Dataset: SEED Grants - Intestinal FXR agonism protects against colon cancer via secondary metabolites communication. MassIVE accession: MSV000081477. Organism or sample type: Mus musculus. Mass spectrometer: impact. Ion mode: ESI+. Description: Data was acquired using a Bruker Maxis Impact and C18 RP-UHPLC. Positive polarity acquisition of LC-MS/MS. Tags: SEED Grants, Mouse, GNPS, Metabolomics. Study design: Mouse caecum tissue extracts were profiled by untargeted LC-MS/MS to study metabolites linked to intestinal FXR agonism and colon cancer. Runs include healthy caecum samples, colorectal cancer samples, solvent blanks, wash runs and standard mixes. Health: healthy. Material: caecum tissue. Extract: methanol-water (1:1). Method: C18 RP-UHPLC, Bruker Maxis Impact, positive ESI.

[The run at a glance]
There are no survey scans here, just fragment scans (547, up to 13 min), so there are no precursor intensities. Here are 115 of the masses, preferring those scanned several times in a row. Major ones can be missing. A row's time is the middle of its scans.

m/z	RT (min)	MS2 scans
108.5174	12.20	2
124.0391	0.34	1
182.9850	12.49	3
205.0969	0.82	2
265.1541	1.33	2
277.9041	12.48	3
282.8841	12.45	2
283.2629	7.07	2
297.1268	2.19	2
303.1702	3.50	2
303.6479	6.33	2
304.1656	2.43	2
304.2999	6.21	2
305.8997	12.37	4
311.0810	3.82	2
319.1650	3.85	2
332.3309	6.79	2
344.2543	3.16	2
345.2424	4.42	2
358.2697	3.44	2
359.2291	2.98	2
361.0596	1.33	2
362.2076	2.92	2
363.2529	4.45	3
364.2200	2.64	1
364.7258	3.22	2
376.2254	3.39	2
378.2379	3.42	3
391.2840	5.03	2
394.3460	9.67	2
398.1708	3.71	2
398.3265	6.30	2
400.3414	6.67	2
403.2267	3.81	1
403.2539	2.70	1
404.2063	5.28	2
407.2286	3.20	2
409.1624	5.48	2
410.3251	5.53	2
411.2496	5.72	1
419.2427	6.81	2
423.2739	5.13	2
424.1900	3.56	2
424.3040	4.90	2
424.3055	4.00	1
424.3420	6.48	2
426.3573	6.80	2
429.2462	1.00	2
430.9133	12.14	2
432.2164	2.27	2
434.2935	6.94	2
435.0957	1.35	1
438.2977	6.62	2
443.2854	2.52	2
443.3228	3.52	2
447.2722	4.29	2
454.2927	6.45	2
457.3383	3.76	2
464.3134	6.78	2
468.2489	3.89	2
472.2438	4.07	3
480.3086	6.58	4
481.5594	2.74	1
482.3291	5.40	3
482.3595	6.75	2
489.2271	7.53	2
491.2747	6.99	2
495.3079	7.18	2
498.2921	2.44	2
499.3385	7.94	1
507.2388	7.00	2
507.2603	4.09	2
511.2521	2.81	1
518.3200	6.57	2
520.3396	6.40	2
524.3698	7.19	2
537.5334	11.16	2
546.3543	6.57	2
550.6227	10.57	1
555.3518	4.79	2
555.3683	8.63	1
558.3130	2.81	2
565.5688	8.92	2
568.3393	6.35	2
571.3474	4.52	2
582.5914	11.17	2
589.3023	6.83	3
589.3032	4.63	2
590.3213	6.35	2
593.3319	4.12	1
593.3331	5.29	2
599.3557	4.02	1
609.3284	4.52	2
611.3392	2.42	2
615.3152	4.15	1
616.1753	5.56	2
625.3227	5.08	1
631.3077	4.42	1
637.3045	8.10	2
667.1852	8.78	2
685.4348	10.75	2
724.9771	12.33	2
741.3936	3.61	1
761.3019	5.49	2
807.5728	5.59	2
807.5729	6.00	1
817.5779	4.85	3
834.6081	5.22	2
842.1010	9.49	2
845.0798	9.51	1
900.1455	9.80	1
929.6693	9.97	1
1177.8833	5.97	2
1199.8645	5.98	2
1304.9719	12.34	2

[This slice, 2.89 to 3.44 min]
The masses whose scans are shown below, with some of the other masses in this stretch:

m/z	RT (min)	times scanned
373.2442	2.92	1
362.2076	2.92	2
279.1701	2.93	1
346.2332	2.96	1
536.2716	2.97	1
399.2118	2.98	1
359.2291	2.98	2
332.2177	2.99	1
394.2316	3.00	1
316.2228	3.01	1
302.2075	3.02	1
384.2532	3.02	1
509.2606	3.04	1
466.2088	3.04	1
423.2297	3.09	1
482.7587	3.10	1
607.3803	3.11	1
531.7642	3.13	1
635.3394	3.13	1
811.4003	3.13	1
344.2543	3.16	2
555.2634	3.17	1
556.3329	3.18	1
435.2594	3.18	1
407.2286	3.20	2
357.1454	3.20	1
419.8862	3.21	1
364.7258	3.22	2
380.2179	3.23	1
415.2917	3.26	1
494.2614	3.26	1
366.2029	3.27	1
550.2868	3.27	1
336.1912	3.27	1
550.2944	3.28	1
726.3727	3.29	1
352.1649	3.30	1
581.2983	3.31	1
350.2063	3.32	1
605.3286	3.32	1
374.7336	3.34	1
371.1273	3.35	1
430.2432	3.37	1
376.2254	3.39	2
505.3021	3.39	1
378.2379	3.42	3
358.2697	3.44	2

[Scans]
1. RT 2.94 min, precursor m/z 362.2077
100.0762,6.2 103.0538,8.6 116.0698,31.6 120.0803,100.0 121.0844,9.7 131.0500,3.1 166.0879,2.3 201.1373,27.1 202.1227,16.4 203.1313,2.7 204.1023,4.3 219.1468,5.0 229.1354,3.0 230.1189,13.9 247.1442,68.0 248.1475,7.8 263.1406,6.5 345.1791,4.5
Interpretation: [M+H]+ of C19H27N3O4; a weak lead is Val-Phe-Pro, CC(C)C(N)C(=O)NC(Cc1ccccc1)C(=O)N1CCCC1C(=O)O or something close to it. Confidence 0.52. Likely class: Carboxylic acids and derivatives.
Ranked candidates for C19H27N3O4 [M+H]+:
- Val-Phe-Pro, CC(C)C(N)C(=O)NC(Cc1ccccc1)C(=O)N1CCCC1C(=O)O: 7%
- Phe-Val-Pro, CC(C)C(NC(=O)C(N)Cc1ccccc1)C(=O)N1CCCC1C(=O)O: 5%
- other: 88%
Fragment ions:
- 100.0762 = C5H10NO+
- 103.0538 = C8H7+
- 116.0698 = C5H10NO2+
- 120.0803 = C8H10N+
- 201.1373 = C13H17N2+
- 202.1227 = C13H16NO+
- 204.1023 = C12H14NO2+
- 247.1442 = C14H19N2O2+
- 345.1791 = C19H25N2O4+

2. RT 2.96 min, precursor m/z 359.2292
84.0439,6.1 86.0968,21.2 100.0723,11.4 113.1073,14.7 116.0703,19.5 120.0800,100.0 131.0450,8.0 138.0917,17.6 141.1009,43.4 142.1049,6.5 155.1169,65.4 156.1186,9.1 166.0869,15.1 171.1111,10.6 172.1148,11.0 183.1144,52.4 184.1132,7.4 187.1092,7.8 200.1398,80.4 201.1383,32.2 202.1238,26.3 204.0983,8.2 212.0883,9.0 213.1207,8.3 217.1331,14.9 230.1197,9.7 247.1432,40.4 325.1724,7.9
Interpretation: Best ion formula, uncertain: C16H31N4O5+. This scan alone may not settle the call. Confidence 0.60.
Fragment ions:
- 84.0439 = C4H6NO+
- 86.0968 = C5H12N+
- 113.1073 = C6H13N2+
- 116.0703 = C5H10NO2+
- 120.0800 = C8H10N+
- 131.0450 = C4H7N2O3+
- 138.0917 = C8H12NO+
- 141.1009 = C7H13N2O+
- 155.1169 = C8H15N2O+
- 201.1383 = C13H17N2+
- 217.1331 = C13H17N2O+
- 247.1432 = C14H19N2O2+

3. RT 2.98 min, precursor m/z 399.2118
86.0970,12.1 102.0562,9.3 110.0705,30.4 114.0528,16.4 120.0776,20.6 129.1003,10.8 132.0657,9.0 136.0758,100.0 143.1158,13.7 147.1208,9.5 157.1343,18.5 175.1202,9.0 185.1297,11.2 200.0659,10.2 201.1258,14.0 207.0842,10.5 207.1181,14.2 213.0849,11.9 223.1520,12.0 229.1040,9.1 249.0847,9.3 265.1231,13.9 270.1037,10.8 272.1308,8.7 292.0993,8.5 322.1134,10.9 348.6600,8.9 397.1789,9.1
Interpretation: By mass alone: 136.0758 C8H10NO+, 132.0657 C5H10NO3+, 110.0705 C5H8N3+. Commonly read as 136.0758 (tyrosine immonium), 110.0705 (histidine immonium), though other structures fit.

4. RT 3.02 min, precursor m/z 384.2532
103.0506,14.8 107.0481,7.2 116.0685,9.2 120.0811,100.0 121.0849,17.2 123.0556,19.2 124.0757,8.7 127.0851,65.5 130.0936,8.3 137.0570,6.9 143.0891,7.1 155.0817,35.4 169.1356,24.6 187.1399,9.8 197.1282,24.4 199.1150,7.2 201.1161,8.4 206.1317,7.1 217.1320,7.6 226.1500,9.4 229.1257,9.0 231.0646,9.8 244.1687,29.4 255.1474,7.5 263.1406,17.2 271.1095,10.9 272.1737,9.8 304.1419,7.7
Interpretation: Best ion formula, uncertain: C24H34NO3+. Much of the strong signal is not assigned to this ion.

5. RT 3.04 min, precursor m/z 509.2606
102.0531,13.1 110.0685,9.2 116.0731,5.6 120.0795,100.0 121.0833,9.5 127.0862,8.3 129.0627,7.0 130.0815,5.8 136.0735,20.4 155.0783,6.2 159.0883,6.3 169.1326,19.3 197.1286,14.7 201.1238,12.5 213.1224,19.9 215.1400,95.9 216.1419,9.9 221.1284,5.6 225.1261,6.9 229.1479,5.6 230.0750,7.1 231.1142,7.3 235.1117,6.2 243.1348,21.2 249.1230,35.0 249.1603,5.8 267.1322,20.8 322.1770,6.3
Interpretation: Best ion formula, uncertain: C24H37N4O8+.

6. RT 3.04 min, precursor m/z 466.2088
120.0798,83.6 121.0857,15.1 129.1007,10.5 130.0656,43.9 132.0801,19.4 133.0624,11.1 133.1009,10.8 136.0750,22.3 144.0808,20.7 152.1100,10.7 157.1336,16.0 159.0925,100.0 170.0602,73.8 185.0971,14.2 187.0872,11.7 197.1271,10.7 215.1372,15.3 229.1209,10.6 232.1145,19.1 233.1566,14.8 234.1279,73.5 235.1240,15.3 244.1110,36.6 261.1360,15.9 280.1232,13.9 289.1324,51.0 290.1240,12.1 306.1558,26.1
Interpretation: Best ion formula, uncertain: C24H28N5O5+. Confidence 0.59.
Ranked candidates for C24H27N5O5 [M+H]+:
- NC(=O)CC(NC(=O)C(Cc1c[nH]c2ccccc12)NC(=O)C(N)Cc1ccccc1)C(=O)O: 21%
- NC(=O)CC(NC(=O)C(Cc1ccccc1)NC(=O)C(N)Cc1c[nH]c2ccccc12)C(=O)O: 12%
- NC(=O)CC(NC(=O)C(N)Cc1c[nH]c2ccccc12)C(=O)NC(Cc1ccccc1)C(=O)O: 6%
- other: 61%
Fragment ions:
- 120.0798 = C8H10N+
- 130.0656 = C9H8N+
- 132.0801 = C9H10N+
- 133.0624 = C7H7N3+•
- 133.1009 = C10H13+
- 136.0750 = C8H10NO+
- 144.0808 = C10H10N+
- 157.1336 = C8H17N2O+
- 170.0602 = C11H8NO+
- 197.1271 = C10H17N2O2+
- 229.1209 = C15H17O2+
- 234.1279 = C17H16N+
- 244.1110 = C18H14N+
- 261.1360 = C15H19NO3+•
- 289.1324 = C19H17N2O+
- 290.1240 = C13H16N5O3+
- 306.1558 = C14H20N5O3+

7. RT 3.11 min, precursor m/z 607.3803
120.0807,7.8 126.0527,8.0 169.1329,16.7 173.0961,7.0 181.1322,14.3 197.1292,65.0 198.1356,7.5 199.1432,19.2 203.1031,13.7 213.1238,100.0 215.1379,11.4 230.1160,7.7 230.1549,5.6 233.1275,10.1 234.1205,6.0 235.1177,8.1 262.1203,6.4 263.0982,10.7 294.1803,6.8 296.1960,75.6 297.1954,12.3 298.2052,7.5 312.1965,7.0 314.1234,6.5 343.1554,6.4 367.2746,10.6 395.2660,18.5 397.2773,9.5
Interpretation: Best ion formula, uncertain: C30H51N6O7+. Confidence 0.80.
Ranked candidates for C30H50N6O7 [M+H]+:
- CC(C)C(NC(=O)C1CCCN1)C(=O)NC(C(=O)NC(C(=O)N1CCCC1C(=O)N1CCCC1C(=O)O)C(C)C)C(C)C: 40%
- other: 60%
Fragment ions:
- 120.0807 = C8H10N+
- 169.1329 = C9H17N2O+
- 173.0961 = C12H13O+
- 181.1322 = C10H17N2O+
- 199.1432 = C10H19N2O2+
- 213.1238 = C10H17N2O3+
- 215.1379 = C10H19N2O3+
- 233.1275 = C13H17N2O2+
- 263.0982 = C8H15N4O6+
- 294.1803 = C15H24N3O3+
- 296.1960 = C15H26N3O3+
- 297.1954 = C19H25N2O+
- 367.2746 = C24H35N2O+

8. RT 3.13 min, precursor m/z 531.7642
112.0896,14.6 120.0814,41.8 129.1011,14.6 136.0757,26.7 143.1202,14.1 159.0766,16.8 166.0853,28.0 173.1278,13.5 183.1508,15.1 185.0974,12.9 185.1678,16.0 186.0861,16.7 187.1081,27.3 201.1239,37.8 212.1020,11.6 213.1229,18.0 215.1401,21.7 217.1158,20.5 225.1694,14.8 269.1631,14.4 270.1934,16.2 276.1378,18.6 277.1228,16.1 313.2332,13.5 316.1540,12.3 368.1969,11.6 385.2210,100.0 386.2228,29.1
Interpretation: By mass alone: 173.1278 C8H17N2O2+, 159.0766 C6H11N2O3+, 136.0757 C8H10NO+. Commonly read as 136.0757 (tyrosine immonium), though other structures fit.

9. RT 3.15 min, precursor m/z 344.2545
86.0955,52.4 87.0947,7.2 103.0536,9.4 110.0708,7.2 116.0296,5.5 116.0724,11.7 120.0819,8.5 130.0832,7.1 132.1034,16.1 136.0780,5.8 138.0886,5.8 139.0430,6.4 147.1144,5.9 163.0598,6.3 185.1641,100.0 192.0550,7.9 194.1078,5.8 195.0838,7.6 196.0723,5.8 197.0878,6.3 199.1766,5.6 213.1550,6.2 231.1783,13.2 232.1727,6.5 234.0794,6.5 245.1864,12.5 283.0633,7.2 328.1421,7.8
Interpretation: Best ion formula, uncertain: C17H34N3O4+. Confidence 0.59.
Ranked candidates for C17H33N3O4 [M+H]+:
- Val-Ile-Ile, CCC(C)C(NC(=O)C(NC(=O)C(N)C(C)C)C(C)CC)C(=O)O: 23%
- Val-Ile-Leu, CCC(C)C(NC(=O)C(N)C(C)C)C(=O)NC(CC(C)C)C(=O)O: 5%
- Val-Leu-Ile, CCC(C)C(NC(=O)C(CC(C)C)NC(=O)C(N)C(C)C)C(=O)O: 4%
- Ile-Val-Leu, CCC(C)C(N)C(=O)NC(C(=O)NC(CC(C)C)C(=O)O)C(C)C: 3%
- other: 65%
Fragment ions:
- 86.0955 = C5H12N+
- 103.0536 = C8H7+
- 110.0708 = C5H8N3+
- 185.1641 = C10H21N2O+

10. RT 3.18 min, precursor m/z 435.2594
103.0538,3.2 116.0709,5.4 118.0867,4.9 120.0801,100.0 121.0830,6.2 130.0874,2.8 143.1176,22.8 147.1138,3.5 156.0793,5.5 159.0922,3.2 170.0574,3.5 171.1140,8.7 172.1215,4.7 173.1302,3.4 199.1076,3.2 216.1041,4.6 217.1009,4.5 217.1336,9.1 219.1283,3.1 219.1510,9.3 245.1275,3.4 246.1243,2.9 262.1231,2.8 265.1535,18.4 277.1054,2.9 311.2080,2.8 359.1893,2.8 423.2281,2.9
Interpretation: Likely formula C22H34N4O5 ([M+H]+, ion C22H35N4O5+). Confidence 0.78.
Fragment ions:
- 116.0709 = C5H10NO2+
- 118.0867 = C5H12NO2+
- 120.0801 = C8H10N+
- 143.1176 = C7H15N2O+
- 217.1009 = C17H13+
- 217.1336 = C13H17N2O+
- 265.1535 = C14H21N2O3+

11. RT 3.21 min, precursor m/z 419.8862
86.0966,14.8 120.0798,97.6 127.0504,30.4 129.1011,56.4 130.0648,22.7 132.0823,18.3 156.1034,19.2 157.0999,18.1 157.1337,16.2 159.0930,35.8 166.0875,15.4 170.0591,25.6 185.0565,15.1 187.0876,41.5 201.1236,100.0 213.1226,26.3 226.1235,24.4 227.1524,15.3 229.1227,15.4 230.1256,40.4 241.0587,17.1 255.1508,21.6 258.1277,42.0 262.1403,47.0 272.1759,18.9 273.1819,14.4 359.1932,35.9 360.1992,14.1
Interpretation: By mass alone: 157.1337 C8H17N2O+, 130.0648 C9H8N+, 127.0504 C5H7N2O2+, 120.0798 C8H10N+, 86.0966 C5H12N+. Commonly read as 130.0648 (indole methylene), 120.0798 (phenylalanine immonium), though other structures fit.

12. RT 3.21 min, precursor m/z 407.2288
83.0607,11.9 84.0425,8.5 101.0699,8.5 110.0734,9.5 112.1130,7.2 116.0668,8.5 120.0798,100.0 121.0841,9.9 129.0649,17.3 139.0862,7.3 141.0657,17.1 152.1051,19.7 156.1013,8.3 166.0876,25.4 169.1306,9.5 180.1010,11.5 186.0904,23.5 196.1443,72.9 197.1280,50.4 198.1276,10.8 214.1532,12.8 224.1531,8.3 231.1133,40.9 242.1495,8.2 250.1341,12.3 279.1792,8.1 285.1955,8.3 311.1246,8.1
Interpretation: Best ion formula, uncertain: C20H31N4O5+. Confidence 0.59.
Ranked candidates for C20H30N4O5 [M+H]+:
- Gln-Leu-Phe, CC(C)CC(NC(=O)C(N)CCC(N)=O)C(=O)NC(Cc1ccccc1)C(=O)O: 22%
- Phe-Gln-Leu, CC(C)CC(NC(=O)C(CCC(N)=O)NC(=O)C(N)Cc1ccccc1)C(=O)O: 7%
- Gln-Phe-Leu, CC(C)CC(NC(=O)C(Cc1ccccc1)NC(=O)C(N)CCC(N)=O)C(=O)O: 5%
- Gln-Ile-Phe, CCC(C)C(NC(=O)C(N)CCC(N)=O)C(=O)NC(Cc1ccccc1)C(=O)O: 4%
- Ile-Gln-Phe, CCC(C)C(N)C(=O)NC(CCC(N)=O)C(=O)NC(Cc1ccccc1)C(=O)O: 4%
- other: 58%
Fragment ions:
- 83.0607 = C4H7N2+
- 101.0699 = C4H9N2O+
- 120.0798 = C8H10N+
- 129.0649 = C5H9N2O2+
- 139.0862 = C7H11N2O+
- 141.0657 = C6H9N2O2+
- 152.1051 = C7H12N4+•
- 156.1013 = C8H14NO2+
- 180.1010 = C10H14NO2+
- 186.0904 = C12H12NO+
- 196.1443 = C10H18N3O+
- 197.1280 = C10H17N2O2+
- 198.1276 = C14H16N+
- 242.1495 = C11H20N3O3+
- 250.1341 = C18H18O+•
- 285.1955 = C18H25N2O+

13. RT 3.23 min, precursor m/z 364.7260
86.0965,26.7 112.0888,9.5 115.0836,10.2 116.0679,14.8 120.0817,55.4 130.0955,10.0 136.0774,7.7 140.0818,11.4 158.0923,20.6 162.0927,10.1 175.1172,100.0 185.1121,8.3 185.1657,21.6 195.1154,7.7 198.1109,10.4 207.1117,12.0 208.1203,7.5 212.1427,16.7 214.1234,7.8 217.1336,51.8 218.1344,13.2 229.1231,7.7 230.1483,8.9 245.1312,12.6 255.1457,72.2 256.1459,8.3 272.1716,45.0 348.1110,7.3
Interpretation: By mass alone: 86.0965 C5H12N+. Commonly read as 86.0965 (leucine or isoleucine immonium), though other structures fit.

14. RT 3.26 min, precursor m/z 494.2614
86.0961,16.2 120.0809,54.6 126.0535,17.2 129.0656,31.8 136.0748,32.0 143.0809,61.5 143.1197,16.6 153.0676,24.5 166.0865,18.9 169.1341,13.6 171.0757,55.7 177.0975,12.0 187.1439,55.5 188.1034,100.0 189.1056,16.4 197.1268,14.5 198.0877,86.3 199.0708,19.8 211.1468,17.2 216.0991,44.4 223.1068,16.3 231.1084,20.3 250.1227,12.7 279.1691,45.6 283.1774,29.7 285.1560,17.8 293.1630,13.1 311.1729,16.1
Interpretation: Best ion formula, uncertain: C23H36N5O7+. This scan alone may not settle the call. Confidence 0.70.
Fragment ions:
- 86.0961 = C5H12N+
- 120.0809 = C8H10N+
- 126.0535 = C4H6N4O+•
- 129.0656 = C5H9N2O2+
- 136.0748 = C8H10NO+
- 143.0809 = C6H11N2O2+
- 166.0865 = C9H12NO2+
- 169.1341 = C9H17N2O+
- 171.0757 = C7H11N2O3+
- 177.0975 = C5H13N4O3+
- 187.1439 = C9H19N2O2+
- 188.1034 = C7H14N3O3+
- 197.1268 = C8H15N5O+•
- 198.0877 = C8H12N3O3+
- 199.0708 = C8H11N2O4+
- 211.1468 = C16H19+
- 223.1068 = C11H15N2O3+
- 231.1084 = C8H15N4O4+
- 250.1227 = C17H16NO+
- 279.1691 = C15H23N2O3+

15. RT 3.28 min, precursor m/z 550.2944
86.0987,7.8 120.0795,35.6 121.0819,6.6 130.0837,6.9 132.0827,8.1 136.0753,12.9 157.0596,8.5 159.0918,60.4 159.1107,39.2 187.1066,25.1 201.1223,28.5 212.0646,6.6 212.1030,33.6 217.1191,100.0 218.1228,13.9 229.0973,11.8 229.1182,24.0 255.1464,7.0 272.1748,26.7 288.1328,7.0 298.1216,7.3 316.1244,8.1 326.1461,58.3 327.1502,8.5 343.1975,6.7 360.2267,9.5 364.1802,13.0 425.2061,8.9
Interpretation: By mass alone: 159.0918 C10H11N2+, 136.0753 C8H10NO+. Commonly read as 159.0918 (tryptophan immonium), though other structures fit.

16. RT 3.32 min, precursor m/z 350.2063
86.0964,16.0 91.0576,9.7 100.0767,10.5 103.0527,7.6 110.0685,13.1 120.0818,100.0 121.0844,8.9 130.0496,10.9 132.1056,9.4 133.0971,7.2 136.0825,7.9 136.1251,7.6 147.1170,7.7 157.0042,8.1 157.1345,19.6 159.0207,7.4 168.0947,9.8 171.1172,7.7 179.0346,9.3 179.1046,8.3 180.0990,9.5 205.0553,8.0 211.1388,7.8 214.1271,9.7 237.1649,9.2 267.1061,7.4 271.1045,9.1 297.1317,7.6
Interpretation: Likely formula C18H27N3O4 ([M+H]+, ion C18H28N3O4+).

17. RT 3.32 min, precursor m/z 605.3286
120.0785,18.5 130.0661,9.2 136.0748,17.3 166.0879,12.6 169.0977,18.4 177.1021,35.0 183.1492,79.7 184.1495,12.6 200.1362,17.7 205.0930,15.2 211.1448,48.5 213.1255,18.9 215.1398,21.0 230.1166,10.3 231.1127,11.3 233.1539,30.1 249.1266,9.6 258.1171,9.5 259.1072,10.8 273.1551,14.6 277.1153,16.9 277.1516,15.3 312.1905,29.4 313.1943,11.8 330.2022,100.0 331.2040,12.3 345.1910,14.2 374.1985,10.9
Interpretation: Best ion formula, uncertain: C29H45N6O8+. Confidence 0.52.
Fragment ions:
- 136.0748 = C8H10NO+
- 169.0977 = C8H13N2O2+
- 177.1021 = C10H13N2O+
- 183.1492 = C10H19N2O+
- 205.0930 = C6H13N4O4+
- 213.1255 = C13H15N3+•
- 230.1166 = C14H16NO2+
- 231.1127 = C13H15N2O2+
- 233.1539 = C15H21O2+
- 249.1266 = C18H17O+
- 258.1171 = C8H20NO8+
- 259.1072 = C14H15N2O3+
- 273.1551 = C11H21N4O4+
- 312.1905 = C15H26N3O4+
- 330.2022 = C15H28N3O5+

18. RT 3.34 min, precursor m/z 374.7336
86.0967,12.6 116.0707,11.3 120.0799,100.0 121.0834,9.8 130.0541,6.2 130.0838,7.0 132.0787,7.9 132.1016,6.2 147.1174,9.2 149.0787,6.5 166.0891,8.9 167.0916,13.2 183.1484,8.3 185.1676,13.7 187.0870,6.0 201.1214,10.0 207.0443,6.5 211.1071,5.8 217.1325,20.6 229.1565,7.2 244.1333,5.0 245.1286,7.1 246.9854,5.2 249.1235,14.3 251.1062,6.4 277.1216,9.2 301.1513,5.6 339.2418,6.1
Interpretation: By mass alone: 132.1016 C6H14NO2+, 120.0799 C8H10N+, 116.0707 C5H10NO2+, 86.0967 C5H12N+. Commonly read as 120.0799 (phenylalanine immonium), though other structures fit.

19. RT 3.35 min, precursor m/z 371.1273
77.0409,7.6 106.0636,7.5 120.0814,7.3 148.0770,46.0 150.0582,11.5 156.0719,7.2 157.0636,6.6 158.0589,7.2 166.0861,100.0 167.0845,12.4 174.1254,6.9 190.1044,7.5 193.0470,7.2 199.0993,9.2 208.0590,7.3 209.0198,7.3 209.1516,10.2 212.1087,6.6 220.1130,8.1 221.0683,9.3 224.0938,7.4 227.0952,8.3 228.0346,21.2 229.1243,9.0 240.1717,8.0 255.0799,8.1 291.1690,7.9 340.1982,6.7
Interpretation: By mass alone: 166.0861 C9H12NO2+.

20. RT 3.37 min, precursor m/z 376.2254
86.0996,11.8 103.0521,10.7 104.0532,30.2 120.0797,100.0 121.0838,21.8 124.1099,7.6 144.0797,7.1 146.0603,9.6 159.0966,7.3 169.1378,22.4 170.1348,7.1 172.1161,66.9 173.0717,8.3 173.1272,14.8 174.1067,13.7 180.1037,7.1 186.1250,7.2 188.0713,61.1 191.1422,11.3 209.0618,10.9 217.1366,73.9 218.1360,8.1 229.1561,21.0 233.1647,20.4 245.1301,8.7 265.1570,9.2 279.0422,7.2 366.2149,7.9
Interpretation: Best ion formula, uncertain: C17H34N3O4S+. This scan alone may not settle the call. Confidence 0.75.
Ranked candidates for C17H33N3O4S [M+H]+:
- Met-Leu-Leu, CSCCC(N)C(=O)NC(CC(C)C)C(=O)NC(CC(C)C)C(=O)O: 10%
- Met-Ile-Ile, CCC(C)C(NC(=O)C(NC(=O)C(N)CCSC)C(C)CC)C(=O)O: 8%
- Met-Ile-Leu, CCC(C)C(NC(=O)C(N)CCSC)C(=O)NC(CC(C)C)C(=O)O: 6%
- Leu-Met-Leu, CSCCC(NC(=O)C(N)CC(C)C)C(=O)NC(CC(C)C)C(=O)O: 3%
- Met-Leu-Ile, CCC(C)C(NC(=O)C(CC(C)C)NC(=O)C(N)CCSC)C(=O)O: 3%
- other: 70%
Fragment ions:
- 104.0532 = C4H10NS+
- 120.0797 = C8H10N+
- 144.0797 = C10H10N+
- 146.0603 = C9H8NO+
- 173.1272 = C8H17N2O2+
- 191.1422 = C13H19O+
- 217.1366 = C10H21N2OS+
- 229.1561 = C14H19N3+•
- 233.1647 = C14H21N2O+
- 265.1570 = C11H25N2O3S+

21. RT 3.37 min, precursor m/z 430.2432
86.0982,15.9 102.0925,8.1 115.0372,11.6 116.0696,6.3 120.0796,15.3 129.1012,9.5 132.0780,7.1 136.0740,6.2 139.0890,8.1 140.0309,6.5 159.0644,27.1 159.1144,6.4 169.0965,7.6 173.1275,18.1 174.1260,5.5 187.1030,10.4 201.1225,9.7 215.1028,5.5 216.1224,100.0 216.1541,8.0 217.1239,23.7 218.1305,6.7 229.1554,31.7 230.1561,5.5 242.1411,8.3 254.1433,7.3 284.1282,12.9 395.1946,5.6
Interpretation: Best ion formula, uncertain: C21H36NO8+. Confidence 0.79.
Fragment ions:
- 116.0696 = C5H10NO2+
- 120.0796 = C8H10N+
- 159.0644 = C7H11O4+
- 216.1224 = C10H18NO4+

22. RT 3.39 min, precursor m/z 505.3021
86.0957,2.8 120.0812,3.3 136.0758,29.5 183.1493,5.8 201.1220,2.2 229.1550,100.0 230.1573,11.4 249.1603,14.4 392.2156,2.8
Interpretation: [M+H]+ of C26H40N4O6; a weak lead is CCC(C)C(NC(=O)C1CCCN1C(=O)C(NC(=O)C(N)Cc1ccc(O)cc1)C(C)CC)C(=O)O or something close to it. Confidence 0.53.
Ranked candidates for C26H40N4O6 [M+H]+:
- CCC(C)C(NC(=O)C1CCCN1C(=O)C(NC(=O)C(N)Cc1ccc(O)cc1)C(C)CC)C(=O)O: 38%
- CCC(C)C(NC(=O)C1CCCN1C(=O)C(CC(C)C)NC(=O)C(N)Cc1ccc(O)cc1)C(=O)O (in silico): 3%
- CCC(C)C(NC(=O)C(N)Cc1ccc(O)cc1)C(=O)N1CCCC1C(=O)NC(CC(C)C)C(=O)O (in silico): 3%
- other: 56%
Fragment ions:
- 136.0758 = C8H10NO+
- 183.1493 = C10H19N2O+
- 229.1550 = C11H21N2O3+

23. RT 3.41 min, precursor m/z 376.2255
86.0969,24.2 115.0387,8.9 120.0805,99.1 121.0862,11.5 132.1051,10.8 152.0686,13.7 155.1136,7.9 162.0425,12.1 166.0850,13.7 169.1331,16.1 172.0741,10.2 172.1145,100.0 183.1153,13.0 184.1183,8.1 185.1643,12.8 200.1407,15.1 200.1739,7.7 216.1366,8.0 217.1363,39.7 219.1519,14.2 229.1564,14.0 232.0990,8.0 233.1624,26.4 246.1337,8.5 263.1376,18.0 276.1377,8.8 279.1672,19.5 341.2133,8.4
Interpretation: Likely formula C17H33N3O4S ([M+H]+, ion C17H34N3O4S+). This scan alone may not settle the call. Confidence 0.71.
Ranked candidates for C17H33N3O4S [M+H]+:
- Met-Leu-Leu, CSCCC(N)C(=O)NC(CC(C)C)C(=O)NC(CC(C)C)C(=O)O: 11%
- Met-Ile-Ile, CCC(C)C(NC(=O)C(NC(=O)C(N)CCSC)C(C)CC)C(=O)O: 9%
- Met-Ile-Leu, CCC(C)C(NC(=O)C(N)CCSC)C(=O)NC(CC(C)C)C(=O)O: 7%
- Leu-Met-Leu, CSCCC(NC(=O)C(N)CC(C)C)C(=O)NC(CC(C)C)C(=O)O: 4%
- Met-Leu-Ile, CCC(C)C(NC(=O)C(CC(C)C)NC(=O)C(N)CCSC)C(=O)O: 3%
- other: 66%
Fragment ions:
- 86.0969 = C5H12N+
- 115.0387 = C5H7O3+
- 120.0805 = C8H10N+
- 162.0425 = C8H6N2O2+•
- 166.0850 = C9H12NO2+
- 169.1331 = C9H17N2O+
- 172.1145 = C9H18NS+
- 185.1643 = C10H21N2O+
- 217.1363 = C10H21N2OS+
- 219.1519 = C10H23N2OS+
- 229.1564 = C14H19N3+•
- 232.0990 = C10H18NO3S+
- 276.1377 = C11H22N3O3S+

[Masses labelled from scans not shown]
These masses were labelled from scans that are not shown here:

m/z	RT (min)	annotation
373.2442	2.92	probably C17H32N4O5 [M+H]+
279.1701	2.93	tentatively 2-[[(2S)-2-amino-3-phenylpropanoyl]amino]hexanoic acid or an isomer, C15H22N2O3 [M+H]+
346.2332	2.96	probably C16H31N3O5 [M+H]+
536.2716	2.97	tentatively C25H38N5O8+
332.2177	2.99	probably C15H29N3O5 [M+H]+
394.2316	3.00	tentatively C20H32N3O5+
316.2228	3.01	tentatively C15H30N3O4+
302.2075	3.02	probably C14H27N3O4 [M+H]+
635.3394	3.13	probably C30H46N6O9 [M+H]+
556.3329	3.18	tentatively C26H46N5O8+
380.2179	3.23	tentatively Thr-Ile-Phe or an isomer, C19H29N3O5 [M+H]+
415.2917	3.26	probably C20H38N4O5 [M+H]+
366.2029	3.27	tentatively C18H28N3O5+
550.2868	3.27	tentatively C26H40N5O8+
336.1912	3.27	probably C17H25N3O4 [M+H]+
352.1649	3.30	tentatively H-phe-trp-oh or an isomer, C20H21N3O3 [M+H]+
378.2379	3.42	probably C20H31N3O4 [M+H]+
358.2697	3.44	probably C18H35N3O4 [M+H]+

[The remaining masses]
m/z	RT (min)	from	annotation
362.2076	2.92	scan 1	tentatively Val-Phe-Pro or an isomer, C19H27N3O4 [M+H]+
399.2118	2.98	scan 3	unknown
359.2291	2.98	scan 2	tentatively C16H31N4O5+
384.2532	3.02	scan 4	tentatively C24H34NO3+ (the spectrum may be mixed)
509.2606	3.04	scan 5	tentatively C24H37N4O8+
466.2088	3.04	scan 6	tentatively C24H28N5O5+
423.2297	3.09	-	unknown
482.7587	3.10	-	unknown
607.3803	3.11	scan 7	tentatively C30H51N6O7+
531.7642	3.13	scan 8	unknown
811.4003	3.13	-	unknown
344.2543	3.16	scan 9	tentatively C17H34N3O4+
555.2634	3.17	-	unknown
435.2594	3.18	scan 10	probably C22H34N4O5 [M+H]+
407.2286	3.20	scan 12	tentatively C20H31N4O5+
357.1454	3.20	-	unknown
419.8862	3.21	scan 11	unknown
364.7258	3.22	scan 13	unknown
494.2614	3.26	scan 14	tentatively C23H36N5O7+
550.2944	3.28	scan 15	unknown
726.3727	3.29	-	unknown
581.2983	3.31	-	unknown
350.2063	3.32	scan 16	probably C18H27N3O4 [M+H]+
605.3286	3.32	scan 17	tentatively C29H45N6O8+
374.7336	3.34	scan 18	unknown
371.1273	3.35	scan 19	unknown
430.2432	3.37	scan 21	tentatively C21H36NO8+
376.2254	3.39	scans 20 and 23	probably C17H33N3O4S [M+H]+
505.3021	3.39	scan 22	tentatively CCC(C)C(NC(=O)C1CCCN1C(=O)C(NC(=O)C(N)Cc1ccc(O)cc1)C(C)CC)C(=O)O or an isomer, C26H40N4O6 [M+H]+